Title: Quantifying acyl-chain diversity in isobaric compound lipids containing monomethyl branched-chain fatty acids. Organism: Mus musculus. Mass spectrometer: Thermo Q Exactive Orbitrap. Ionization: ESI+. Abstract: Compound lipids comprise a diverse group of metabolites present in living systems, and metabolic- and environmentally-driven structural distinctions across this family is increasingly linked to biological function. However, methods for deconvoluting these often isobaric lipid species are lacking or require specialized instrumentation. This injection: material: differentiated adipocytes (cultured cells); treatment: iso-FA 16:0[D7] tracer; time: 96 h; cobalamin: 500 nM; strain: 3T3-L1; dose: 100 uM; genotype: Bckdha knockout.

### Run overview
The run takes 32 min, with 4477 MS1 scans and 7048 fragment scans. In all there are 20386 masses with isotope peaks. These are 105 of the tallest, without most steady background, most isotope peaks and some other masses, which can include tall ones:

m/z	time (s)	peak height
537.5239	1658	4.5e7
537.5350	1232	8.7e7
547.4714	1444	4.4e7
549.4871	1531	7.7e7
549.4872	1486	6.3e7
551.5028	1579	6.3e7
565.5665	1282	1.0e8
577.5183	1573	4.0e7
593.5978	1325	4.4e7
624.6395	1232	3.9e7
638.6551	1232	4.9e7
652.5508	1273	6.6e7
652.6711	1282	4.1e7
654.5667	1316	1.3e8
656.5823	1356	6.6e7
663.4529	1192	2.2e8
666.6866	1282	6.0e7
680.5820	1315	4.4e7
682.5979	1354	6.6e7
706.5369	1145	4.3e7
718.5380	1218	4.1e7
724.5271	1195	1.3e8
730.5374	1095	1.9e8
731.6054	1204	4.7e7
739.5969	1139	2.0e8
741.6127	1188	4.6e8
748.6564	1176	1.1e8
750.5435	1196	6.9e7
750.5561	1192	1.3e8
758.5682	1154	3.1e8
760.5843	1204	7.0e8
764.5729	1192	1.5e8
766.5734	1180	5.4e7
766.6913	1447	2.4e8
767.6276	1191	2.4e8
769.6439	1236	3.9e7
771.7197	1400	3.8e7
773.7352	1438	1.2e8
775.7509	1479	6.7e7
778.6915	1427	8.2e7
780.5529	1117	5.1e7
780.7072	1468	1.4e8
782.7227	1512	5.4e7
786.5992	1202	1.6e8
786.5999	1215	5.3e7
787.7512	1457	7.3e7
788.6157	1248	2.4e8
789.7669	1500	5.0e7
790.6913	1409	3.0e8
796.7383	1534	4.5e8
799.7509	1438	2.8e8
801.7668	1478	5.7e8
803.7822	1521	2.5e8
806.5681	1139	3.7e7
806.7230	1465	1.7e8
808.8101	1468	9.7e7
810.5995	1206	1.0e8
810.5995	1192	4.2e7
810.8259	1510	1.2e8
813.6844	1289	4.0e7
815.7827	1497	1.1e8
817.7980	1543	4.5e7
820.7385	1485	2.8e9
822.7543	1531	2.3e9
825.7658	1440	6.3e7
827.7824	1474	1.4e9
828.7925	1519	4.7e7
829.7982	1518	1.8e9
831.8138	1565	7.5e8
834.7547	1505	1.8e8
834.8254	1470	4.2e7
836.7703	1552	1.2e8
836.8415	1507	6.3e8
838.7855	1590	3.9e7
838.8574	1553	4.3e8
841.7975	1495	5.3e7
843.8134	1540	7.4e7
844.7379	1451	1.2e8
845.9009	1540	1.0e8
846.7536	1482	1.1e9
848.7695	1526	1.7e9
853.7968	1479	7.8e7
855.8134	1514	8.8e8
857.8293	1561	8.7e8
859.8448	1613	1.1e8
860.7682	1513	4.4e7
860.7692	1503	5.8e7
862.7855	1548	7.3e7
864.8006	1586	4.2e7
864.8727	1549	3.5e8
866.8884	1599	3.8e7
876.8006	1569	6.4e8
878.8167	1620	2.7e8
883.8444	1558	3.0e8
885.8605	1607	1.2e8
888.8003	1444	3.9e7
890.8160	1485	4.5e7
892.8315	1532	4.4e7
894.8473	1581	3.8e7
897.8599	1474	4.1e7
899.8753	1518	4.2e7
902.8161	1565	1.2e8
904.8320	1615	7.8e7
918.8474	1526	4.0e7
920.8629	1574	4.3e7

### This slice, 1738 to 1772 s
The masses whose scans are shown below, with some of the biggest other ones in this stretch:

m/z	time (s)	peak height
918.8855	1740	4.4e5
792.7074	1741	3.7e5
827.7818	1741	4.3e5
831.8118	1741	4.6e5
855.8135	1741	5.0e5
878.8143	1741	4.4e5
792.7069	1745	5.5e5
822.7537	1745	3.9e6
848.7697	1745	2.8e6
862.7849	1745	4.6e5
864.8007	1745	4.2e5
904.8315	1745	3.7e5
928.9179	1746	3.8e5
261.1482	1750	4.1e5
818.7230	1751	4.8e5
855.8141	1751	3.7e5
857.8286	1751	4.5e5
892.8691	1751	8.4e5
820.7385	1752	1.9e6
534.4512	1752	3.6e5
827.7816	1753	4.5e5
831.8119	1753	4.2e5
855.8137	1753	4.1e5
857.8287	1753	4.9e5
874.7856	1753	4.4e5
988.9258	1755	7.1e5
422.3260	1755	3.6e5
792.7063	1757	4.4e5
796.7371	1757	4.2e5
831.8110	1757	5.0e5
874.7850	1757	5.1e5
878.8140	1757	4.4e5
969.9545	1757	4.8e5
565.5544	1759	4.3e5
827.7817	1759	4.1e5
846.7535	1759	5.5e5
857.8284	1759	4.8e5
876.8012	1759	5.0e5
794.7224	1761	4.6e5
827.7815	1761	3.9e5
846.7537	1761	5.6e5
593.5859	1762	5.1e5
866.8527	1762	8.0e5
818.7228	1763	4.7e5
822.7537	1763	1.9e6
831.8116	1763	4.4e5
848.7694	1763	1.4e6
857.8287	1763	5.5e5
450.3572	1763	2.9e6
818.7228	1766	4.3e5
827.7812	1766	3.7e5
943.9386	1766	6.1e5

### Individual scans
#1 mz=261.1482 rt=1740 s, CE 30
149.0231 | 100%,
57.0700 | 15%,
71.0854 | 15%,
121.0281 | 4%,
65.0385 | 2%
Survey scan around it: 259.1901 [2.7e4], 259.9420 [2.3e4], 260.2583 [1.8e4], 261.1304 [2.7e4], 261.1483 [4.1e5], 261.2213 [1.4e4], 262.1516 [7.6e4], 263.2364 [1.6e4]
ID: Fragments: 149.0231 C8H5O3+, 71.0854 C5H11+, 57.0700 C4H9+. Composition C16H21O3+; not identified further. Likely class: Benzene and substituted derivatives.

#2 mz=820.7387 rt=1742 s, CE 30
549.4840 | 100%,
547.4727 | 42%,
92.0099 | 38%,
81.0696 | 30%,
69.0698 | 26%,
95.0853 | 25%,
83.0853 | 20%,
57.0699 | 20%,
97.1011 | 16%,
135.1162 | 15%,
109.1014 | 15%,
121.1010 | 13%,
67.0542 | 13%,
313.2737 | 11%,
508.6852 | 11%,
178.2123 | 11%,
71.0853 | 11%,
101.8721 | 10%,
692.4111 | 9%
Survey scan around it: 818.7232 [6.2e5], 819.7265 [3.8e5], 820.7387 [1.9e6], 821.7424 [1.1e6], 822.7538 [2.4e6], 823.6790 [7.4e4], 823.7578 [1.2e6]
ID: Assigned ions: 547.4727 C35H63O4+, 95.0853 C7H11+, 81.0696 C6H9+, 69.0698 C5H9+. Lipid: TG 48:2 (C51H94O6, [M+NH4]+). Only the total of carbons and double bonds is known.

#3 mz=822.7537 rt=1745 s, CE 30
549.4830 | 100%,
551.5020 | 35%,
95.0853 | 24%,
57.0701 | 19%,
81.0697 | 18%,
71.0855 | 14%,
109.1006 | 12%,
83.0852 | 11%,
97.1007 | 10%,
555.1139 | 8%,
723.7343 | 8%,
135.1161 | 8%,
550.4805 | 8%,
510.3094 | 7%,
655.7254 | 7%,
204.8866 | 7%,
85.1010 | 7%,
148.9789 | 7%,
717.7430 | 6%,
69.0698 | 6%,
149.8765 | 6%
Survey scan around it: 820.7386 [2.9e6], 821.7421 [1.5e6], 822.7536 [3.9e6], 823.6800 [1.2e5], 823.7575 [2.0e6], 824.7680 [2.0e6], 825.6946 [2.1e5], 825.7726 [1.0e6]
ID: Peaks explained: 551.5020 C35H67O4+, 95.0853 C7H11+. Lipid: TG 48:1 (C51H96O6, [M+NH4]+). Only the total of carbons and double bonds is known.

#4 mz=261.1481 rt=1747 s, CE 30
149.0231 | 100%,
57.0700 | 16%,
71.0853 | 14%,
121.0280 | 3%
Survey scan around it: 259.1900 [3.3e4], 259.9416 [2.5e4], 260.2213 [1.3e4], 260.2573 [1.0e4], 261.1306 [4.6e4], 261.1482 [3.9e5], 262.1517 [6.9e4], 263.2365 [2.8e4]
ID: Composition C16H21O3+; not identified further. Likely class: Benzene and substituted derivatives.

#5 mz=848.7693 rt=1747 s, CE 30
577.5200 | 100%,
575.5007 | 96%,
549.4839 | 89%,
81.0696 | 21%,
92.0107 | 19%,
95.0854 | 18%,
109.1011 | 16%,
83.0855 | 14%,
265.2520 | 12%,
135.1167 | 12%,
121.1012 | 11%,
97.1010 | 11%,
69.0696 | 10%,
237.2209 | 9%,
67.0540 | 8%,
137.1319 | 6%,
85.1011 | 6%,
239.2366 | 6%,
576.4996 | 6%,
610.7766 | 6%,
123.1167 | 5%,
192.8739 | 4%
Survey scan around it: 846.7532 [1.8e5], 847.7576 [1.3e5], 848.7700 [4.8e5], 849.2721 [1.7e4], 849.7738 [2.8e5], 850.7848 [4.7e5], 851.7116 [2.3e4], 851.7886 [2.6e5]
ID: Assigned product ions: 577.5200 C37H69O4+, 575.5007 C37H67O4+, 95.0854 C7H11+, 81.0696 C6H9+. [M+NH4]+ of TG 50:2, C53H98O6 (rule-based lipid annotation).

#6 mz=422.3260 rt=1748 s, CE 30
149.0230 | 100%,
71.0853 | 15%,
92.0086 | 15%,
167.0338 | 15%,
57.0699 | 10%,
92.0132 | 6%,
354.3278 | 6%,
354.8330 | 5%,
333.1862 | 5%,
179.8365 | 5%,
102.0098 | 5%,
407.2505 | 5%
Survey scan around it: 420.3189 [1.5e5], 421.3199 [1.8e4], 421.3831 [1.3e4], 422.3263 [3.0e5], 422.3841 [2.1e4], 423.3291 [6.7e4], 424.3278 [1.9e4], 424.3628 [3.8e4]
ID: Peaks explained: 149.0230 C8H5O3+, 71.0853 C5H11+. Ion C25H44NO4+, likely [M+NH4]+ of C25H40O4; structure open. Likely class: Benzene and substituted derivatives.

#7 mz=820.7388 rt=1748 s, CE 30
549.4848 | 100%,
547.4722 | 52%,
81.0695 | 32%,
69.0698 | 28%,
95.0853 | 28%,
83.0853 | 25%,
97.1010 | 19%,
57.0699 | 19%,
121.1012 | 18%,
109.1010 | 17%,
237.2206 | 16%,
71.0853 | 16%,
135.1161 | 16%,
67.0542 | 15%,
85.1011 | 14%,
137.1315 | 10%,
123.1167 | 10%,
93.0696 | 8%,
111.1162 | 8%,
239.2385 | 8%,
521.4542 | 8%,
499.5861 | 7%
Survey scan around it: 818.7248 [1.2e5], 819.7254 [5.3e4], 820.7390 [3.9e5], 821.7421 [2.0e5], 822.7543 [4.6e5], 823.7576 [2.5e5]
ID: Fragments: 549.4848 C35H65O4+, 547.4722 C35H63O4+. Level 3: TG 48:2 | C51H94O6 | [M+NH4]+.

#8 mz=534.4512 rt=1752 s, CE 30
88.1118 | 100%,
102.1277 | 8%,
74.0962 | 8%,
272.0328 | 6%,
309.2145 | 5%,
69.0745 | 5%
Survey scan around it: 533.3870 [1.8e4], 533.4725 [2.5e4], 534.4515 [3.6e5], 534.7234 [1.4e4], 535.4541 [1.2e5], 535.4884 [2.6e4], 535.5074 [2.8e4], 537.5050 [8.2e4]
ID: Fragment formulas: 102.1277 C6H16N+, 88.1118 C5H14N+, 74.0962 C4H12N+. The ion is best explained as C33H60NO4+.

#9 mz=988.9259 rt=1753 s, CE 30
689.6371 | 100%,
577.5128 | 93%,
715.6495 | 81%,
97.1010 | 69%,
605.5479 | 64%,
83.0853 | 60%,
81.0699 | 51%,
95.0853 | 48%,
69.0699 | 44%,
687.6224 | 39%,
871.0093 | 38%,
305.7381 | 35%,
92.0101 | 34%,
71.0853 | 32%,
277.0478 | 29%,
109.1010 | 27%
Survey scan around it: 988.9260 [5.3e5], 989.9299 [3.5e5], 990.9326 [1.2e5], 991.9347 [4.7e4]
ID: Composition C63H122NO6+; not identified further. Likely class: Glycerolipids.

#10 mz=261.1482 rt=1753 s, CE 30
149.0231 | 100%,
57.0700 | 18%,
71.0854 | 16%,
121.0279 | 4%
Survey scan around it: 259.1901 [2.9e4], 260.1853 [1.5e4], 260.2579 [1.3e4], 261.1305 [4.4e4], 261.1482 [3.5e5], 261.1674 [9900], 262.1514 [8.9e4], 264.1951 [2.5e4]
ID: Fragment formulas: 149.0231 C8H5O3+, 71.0854 C5H11+, 57.0700 C4H9+. Composition C16H21O3+; not identified further. Likely class: Benzene and substituted derivatives.

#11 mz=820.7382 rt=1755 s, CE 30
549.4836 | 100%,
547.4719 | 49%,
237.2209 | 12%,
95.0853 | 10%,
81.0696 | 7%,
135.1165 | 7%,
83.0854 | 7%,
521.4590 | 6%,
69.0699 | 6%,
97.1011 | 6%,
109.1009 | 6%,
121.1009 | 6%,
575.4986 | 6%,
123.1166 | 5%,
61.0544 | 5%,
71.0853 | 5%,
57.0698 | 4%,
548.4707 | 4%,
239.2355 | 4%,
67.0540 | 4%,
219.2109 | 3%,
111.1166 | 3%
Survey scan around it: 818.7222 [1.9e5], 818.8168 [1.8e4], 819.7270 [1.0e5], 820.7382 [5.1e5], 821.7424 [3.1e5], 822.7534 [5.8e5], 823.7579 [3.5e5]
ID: Assigned product ions: 547.4719 C35H63O4+, 237.2209 C16H29O+, 135.1165 C10H15+, 95.0853 C7H11+, 83.0854 C6H11+, 81.0696 C6H9+. triacylglycerol; TG 48:2; C51H94O6; [M+NH4]+.

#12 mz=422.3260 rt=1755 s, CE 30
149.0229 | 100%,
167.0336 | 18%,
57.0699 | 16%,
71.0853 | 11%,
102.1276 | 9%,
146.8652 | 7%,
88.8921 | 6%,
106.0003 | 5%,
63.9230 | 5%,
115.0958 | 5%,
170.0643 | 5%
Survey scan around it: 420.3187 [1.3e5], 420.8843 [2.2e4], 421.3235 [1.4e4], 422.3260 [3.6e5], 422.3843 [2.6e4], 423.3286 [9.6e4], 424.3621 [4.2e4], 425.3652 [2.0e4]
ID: Fragment formulas: 167.0336 C8H7O4+, 149.0229 C8H5O3+. Ion C25H44NO4+, likely [M+NH4]+ of C25H40O4; structure open. Likely class: Benzene and substituted derivatives.

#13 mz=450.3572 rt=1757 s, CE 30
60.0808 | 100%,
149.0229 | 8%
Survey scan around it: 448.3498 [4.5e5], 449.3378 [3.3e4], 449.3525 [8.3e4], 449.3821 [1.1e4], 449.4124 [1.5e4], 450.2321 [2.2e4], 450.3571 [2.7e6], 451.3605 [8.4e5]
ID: Fragments: 149.0229 C8H5O3+, 60.0808 C3H10N+. Composition C27H48NO4+; not identified further.

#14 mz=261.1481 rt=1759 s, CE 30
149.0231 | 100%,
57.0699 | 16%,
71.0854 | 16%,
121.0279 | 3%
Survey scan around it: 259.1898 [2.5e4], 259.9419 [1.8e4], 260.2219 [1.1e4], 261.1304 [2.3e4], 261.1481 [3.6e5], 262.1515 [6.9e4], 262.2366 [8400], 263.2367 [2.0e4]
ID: Fragments: 149.0231 C8H5O3+, 71.0854 C5H11+, 57.0699 C4H9+. Composition C16H21O3+; not identified further. Likely class: Benzene and substituted derivatives.

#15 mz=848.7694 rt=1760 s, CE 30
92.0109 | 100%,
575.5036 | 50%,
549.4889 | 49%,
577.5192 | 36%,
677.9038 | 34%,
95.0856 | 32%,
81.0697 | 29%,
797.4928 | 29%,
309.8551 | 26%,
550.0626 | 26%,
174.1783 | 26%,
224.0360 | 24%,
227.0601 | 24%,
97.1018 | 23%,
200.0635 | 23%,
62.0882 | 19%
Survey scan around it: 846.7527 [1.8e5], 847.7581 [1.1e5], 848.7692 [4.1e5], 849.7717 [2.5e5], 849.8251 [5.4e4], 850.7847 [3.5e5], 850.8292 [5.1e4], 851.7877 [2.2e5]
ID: Fragment formulas: 577.5192 C37H69O4+, 575.5036 C37H67O4+, 95.0856 C7H11+, 81.0697 C6H9+. triacylglycerol; TG 50:2; C53H98O6; [M+NH4]+.

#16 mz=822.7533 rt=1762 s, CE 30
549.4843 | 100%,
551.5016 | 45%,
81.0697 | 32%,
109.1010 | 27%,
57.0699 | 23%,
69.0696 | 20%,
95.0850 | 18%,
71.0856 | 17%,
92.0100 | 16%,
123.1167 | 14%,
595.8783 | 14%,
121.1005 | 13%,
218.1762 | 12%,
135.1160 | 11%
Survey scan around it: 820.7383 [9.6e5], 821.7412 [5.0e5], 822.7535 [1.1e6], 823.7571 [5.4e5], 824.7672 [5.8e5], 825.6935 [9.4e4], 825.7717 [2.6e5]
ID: Assigned product ions: 551.5016 C35H67O4+, 549.4843 C35H65O4+, 109.1010 C8H13+, 81.0697 C6H9+, 69.0696 C5H9+, 57.0699 C4H9+. [M+NH4]+ of TG 48:1, C51H96O6 (rule-based lipid annotation). Sum composition; the individual chains are not resolved.

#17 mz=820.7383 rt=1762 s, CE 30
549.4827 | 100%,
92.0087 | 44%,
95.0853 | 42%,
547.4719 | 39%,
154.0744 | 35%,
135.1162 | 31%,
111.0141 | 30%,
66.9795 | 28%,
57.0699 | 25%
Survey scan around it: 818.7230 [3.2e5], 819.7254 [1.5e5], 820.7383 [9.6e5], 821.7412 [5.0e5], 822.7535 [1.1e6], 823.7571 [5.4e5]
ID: Peaks explained: 547.4719 C35H63O4+, 135.1162 C10H15+, 95.0853 C7H11+, 57.0699 C4H9+. triacylglycerol; TG 48:2; C51H94O6; [M+NH4]+. Only the total of carbons and double bonds is known.

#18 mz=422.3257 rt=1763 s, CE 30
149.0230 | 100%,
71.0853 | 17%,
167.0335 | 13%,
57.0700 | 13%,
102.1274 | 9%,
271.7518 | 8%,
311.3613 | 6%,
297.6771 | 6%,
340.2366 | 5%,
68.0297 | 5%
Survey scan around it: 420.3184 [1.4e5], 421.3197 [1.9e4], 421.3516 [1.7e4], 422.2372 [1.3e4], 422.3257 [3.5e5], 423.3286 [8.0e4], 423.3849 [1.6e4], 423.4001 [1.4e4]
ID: Assigned ions: 167.0335 C8H7O4+, 149.0230 C8H5O3+, 71.0853 C5H11+, 57.0700 C4H9+. Ion C25H44NO4+, likely [M+NH4]+ of C25H40O4; structure open. Likely class: Benzene and substituted derivatives.

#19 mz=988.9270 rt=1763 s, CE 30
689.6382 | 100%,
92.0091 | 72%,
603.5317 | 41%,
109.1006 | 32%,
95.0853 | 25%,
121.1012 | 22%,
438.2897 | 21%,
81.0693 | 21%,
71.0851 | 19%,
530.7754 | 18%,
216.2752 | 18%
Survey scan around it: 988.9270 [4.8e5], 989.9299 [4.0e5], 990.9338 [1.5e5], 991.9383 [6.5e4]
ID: Fragment formulas: 603.5317 C39H71O4+, 109.1006 C8H13+, 95.0853 C7H11+. triacylglycerol; TG 60:2; C63H118O6; [M+NH4]+. Sum composition; the individual chains are not resolved.

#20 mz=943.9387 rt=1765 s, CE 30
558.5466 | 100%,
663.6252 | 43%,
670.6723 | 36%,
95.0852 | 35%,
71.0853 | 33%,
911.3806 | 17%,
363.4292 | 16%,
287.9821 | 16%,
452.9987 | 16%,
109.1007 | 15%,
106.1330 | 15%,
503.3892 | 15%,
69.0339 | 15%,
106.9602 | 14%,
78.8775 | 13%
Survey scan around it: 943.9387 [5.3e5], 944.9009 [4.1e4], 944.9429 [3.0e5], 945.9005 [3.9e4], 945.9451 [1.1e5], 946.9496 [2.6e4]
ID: Low-mass fragments fit 109.1007 C8H13+, 95.0852 C7H11+, 71.0853 C5H11+, 69.0339 C4H5O+.

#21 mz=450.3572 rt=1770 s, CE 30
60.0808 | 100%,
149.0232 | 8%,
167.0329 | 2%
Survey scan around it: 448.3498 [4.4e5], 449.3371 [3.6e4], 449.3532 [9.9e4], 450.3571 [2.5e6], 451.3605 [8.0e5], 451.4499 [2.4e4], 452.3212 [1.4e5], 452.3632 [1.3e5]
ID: Assigned ions: 149.0232 C8H5O3+, 60.0808 C3H10N+. Composition C27H48NO4+; not identified further.

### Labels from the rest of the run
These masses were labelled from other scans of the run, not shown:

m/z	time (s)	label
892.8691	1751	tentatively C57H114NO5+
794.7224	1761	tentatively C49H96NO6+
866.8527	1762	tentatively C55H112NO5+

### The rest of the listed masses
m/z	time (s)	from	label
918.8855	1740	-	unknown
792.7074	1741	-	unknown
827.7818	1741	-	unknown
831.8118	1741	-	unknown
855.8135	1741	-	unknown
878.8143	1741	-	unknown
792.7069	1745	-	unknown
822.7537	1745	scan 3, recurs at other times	TG 48:1, C51H96O6 [M+NH4]+ (perhaps background, or a peak's tail)
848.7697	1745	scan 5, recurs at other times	TG 50:2, C53H98O6 [M+NH4]+ (perhaps background, or a peak's tail)
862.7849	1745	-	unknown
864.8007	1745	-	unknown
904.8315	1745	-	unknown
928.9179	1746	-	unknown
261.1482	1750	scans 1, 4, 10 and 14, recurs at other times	C16H21O3+ (perhaps background, or a peak's tail)
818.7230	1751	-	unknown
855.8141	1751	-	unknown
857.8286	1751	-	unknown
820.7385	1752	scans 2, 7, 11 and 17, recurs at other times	TG 48:2, C51H94O6 [M+NH4]+ (perhaps background, or a peak's tail)
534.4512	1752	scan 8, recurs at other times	C33H60NO4+ (perhaps background, or a peak's tail)
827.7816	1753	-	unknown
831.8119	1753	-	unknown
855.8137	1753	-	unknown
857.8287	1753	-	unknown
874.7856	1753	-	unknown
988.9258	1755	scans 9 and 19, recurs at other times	TG 60:2, C63H118O6 [M+NH4]+ (perhaps background, or a peak's tail)
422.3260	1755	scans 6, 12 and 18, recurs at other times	probably C25H40O4 [M+NH4]+ (perhaps background, or a peak's tail)
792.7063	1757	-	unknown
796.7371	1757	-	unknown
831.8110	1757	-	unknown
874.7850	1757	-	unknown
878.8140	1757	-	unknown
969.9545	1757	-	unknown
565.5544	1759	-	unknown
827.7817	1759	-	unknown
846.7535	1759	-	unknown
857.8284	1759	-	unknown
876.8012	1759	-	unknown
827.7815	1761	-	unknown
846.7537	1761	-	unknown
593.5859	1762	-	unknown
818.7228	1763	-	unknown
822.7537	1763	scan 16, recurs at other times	TG 48:1, C51H96O6 [M+NH4]+ (perhaps background, or a peak's tail)
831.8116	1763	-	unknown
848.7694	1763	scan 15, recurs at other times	TG 50:2, C53H98O6 [M+NH4]+ (perhaps background, or a peak's tail)
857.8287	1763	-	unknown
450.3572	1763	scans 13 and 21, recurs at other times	C27H48NO4+ (perhaps background, or a peak's tail)
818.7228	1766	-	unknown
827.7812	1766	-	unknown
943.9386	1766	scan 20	unknown